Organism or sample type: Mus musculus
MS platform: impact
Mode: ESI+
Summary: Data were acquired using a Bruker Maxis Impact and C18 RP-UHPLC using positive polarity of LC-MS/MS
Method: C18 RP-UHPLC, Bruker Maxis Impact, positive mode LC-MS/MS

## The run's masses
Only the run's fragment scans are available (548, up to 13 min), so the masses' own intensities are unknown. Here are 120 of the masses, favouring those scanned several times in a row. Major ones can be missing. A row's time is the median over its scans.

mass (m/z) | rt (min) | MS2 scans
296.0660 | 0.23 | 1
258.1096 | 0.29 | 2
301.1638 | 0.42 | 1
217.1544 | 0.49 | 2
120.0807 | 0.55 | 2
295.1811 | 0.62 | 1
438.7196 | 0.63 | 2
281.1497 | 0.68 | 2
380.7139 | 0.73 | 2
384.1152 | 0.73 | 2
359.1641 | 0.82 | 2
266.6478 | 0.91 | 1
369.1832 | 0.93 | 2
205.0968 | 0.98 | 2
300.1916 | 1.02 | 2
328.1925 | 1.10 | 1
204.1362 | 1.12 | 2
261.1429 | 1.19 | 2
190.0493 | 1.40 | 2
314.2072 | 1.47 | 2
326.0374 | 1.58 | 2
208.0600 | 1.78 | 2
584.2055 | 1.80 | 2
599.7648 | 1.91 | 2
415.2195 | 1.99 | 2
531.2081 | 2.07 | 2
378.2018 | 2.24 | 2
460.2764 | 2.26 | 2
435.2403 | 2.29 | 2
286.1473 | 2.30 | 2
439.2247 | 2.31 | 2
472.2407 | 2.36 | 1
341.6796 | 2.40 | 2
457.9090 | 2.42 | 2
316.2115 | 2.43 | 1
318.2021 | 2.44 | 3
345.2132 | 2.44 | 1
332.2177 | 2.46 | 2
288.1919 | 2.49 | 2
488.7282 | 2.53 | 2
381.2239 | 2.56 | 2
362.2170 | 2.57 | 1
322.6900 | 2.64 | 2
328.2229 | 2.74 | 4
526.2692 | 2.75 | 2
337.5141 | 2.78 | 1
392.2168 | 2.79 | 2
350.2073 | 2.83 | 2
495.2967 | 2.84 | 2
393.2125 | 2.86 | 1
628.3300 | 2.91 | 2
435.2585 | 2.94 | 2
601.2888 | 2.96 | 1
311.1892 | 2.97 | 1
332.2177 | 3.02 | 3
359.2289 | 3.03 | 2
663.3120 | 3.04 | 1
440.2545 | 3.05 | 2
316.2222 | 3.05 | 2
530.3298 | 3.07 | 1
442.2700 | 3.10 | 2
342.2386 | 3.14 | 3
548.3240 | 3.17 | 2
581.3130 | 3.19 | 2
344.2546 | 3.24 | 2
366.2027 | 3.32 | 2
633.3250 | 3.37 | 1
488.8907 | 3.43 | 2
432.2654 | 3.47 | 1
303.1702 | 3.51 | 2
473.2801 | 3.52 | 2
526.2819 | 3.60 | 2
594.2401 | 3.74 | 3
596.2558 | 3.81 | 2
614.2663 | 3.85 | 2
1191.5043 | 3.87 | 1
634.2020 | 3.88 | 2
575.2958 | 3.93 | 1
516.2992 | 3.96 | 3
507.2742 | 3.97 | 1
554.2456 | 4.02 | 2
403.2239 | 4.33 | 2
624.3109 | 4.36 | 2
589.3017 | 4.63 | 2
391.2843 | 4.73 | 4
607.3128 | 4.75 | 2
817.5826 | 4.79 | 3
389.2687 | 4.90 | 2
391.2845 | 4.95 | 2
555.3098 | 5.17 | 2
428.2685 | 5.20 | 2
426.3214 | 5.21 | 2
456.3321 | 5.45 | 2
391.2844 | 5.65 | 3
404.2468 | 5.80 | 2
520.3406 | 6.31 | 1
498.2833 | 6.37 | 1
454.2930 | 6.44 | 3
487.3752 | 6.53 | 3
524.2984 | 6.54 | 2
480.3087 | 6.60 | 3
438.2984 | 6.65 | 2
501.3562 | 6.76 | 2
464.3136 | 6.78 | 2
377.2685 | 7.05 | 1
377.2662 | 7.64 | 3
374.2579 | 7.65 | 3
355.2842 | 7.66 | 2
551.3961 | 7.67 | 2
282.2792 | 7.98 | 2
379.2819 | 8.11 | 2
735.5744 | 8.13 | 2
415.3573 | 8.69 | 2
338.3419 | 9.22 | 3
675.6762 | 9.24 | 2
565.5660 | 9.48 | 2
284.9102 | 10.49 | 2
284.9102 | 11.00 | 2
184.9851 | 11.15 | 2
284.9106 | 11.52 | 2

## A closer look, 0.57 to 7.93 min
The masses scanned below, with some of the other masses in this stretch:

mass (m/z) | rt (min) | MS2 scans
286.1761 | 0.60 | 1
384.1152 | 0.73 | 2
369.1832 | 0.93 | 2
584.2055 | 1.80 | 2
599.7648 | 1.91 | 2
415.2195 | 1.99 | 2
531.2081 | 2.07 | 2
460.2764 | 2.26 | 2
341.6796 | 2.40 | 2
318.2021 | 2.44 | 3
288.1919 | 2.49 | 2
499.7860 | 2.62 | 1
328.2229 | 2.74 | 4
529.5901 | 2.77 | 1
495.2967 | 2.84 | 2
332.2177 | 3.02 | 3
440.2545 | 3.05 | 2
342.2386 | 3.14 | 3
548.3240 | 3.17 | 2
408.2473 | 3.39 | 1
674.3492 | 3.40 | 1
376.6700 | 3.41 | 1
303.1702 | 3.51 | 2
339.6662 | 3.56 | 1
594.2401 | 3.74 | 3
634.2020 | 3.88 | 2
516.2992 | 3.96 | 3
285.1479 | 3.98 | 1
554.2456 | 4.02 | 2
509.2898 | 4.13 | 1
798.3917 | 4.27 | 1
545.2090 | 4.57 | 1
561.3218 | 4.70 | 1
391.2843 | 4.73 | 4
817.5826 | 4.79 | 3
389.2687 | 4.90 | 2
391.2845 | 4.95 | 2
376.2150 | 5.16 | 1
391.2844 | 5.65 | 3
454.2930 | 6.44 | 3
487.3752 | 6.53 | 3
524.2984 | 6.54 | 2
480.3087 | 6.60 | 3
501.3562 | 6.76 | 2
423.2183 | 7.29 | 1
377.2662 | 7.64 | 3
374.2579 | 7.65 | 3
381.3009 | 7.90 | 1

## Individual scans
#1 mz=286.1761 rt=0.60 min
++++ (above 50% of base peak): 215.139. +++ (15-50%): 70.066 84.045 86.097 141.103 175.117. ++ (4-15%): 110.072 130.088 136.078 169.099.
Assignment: Ion C13H24N3O4+, likely [M+H]+ of C13H23N3O4; structure open. This scan alone may not settle the call.
Peak assignments:
- 84.045 C4H6NO+
- 141.103 C7H13N2O+
- 215.139 C10H19N2O3+ loss of C3H5NO

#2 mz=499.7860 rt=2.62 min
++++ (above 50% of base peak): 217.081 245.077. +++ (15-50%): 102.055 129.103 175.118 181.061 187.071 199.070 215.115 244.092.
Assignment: By mass alone: 102.055 C4H8NO2+. Formula: undetermined. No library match.

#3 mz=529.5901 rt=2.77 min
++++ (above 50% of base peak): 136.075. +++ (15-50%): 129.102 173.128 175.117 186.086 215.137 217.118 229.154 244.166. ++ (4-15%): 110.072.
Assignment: By mass alone: 173.128 C8H17N2O2+, 129.102 C6H13N2O+. Formula: undetermined. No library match.

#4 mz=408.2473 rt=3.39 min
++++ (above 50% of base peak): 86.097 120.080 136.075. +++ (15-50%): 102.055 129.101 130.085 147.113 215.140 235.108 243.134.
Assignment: Ion C21H34N3O5+, likely [M+H]+ of C21H33N3O5; structure open. This scan alone may not settle the call.
Peak assignments:
- 86.097 C5H12N+
- 102.055 C4H8NO2+
- 129.101 C6H13N2O+
- 130.085 C6H12NO2+
- 136.075 C8H10NO+
- 147.113 C6H15N2O2+
- 215.140 C10H19N2O3+
- 235.108 C12H15N2O3+
- 243.134 C11H19N2O4+

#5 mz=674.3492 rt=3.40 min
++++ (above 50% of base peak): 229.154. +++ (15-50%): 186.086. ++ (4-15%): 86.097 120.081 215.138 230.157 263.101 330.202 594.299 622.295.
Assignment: Ion formula probably C32H48N7O9+. This ion alone may not settle the call.
Peak assignments:
- 86.097 C5H12N+
- 186.086 C7H12N3O3+
- 215.138 C10H19N2O3+
- 229.154 C11H21N2O3+
- 263.101 C13H15N2O4+
- 622.295 C31H40N7O7+

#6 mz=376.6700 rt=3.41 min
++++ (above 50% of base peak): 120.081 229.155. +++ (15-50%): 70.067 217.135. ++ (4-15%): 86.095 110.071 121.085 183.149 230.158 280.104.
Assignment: By mass alone: 110.071 C5H8N3+. Formula: undetermined. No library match.

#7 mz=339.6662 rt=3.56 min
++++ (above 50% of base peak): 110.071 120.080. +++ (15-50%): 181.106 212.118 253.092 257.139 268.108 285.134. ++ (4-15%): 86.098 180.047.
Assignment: By mass alone: 110.071 C5H8N3+. Often a marker: 110.071 (histidine immonium); isomers are possible. Formula: undetermined. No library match.

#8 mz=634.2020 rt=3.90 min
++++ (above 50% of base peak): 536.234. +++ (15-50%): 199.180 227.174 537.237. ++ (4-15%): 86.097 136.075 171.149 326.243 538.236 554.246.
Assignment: By mass alone: 171.149 C9H19N2O+, 86.097 C5H12N+. Formula: undetermined. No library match.

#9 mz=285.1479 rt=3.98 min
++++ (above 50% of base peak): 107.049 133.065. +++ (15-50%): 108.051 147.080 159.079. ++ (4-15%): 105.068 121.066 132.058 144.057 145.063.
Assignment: Ion formula probably C18H21O3+. This ion alone may not settle the call.
Peak assignments:
- 107.049 C7H7O+
- 133.065 C9H9O+
- 147.080 C10H11O+

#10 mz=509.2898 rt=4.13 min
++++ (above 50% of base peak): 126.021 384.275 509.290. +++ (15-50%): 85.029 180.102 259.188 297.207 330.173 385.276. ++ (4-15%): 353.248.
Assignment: Formula: undetermined. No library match.

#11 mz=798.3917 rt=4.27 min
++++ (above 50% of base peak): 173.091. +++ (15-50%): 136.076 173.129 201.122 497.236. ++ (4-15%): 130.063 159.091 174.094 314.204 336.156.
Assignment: By mass alone: 173.091 C7H13N2O3+, 136.076 C8H10NO+. Often a marker: 136.076 (tyrosine immonium); isomers are possible. Formula: undetermined. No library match.

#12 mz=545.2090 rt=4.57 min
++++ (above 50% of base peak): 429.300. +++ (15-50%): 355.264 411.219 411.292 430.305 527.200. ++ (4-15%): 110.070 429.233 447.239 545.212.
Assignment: By mass alone: 110.070 C5H8N3+. Formula: undetermined. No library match.

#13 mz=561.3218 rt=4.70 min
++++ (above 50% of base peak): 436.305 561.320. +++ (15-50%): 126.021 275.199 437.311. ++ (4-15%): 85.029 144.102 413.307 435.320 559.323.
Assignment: By mass alone: 144.102 C7H14NO2+. Formula: undetermined. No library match.

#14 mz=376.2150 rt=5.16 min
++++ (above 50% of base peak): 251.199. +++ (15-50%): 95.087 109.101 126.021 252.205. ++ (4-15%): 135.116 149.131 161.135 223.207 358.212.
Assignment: By mass alone: 135.116 C10H15+, 109.101 C8H13+. Formula: undetermined. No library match.

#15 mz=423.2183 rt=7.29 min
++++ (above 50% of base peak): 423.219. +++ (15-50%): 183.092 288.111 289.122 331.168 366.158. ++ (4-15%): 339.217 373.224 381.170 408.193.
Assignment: Losses from the precursor: C3H6 to 381.170. Formula: undetermined. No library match.

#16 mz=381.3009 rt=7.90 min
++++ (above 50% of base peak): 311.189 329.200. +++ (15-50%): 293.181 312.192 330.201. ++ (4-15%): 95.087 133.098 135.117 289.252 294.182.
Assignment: By mass alone: 135.117 C10H15+. Formula: undetermined. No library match.

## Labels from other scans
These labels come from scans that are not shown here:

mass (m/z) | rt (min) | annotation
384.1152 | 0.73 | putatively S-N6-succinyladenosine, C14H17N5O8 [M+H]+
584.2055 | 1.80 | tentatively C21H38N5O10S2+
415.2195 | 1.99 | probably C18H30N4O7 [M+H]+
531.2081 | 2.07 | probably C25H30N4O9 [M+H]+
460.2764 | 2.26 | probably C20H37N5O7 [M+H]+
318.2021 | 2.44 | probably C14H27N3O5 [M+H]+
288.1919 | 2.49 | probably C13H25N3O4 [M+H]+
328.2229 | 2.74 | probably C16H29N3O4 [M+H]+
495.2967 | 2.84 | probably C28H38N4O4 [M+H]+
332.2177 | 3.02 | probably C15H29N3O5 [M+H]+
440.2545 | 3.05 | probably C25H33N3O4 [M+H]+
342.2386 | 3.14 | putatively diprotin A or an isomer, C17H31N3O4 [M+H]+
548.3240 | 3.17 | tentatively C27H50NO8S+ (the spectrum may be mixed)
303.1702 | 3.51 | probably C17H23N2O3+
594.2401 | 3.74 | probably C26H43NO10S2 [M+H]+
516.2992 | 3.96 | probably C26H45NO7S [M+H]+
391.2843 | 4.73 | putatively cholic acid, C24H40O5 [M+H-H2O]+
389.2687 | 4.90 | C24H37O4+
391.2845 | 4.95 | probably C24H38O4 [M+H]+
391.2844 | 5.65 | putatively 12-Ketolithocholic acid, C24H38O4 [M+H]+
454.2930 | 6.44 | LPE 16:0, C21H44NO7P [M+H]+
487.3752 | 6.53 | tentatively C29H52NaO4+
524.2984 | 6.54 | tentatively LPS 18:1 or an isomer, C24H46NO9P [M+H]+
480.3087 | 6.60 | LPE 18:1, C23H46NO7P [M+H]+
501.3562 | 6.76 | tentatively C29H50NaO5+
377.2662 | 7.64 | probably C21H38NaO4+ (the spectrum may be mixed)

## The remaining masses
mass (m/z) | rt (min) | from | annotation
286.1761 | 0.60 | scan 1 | probably C13H23N3O4 [M+H]+
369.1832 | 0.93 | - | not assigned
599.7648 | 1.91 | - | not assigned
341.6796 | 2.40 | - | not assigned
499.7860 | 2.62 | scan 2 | not assigned
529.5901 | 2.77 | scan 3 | not assigned
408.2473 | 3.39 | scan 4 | probably C21H33N3O5 [M+H]+
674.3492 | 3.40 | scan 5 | tentatively C32H48N7O9+
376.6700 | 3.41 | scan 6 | not assigned
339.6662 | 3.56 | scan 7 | not assigned
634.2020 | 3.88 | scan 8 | not assigned
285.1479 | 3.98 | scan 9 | tentatively C18H21O3+
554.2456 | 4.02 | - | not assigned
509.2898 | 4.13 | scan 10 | not assigned
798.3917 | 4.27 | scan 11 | not assigned
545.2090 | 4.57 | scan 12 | not assigned
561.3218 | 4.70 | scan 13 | not assigned
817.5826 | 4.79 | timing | probably [2M+H]+ of the molecule that gives 391.2843 (putatively cholic acid)
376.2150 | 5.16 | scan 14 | not assigned
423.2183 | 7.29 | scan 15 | not assigned
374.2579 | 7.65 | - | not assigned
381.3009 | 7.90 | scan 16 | not assigned

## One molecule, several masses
- At 4.73 min, 2 masses probably come from one molecule, putatively cholic acid (C24H40O5): 391.2843 [M+H-H2O]+ and 817.5826 [2M+H]+.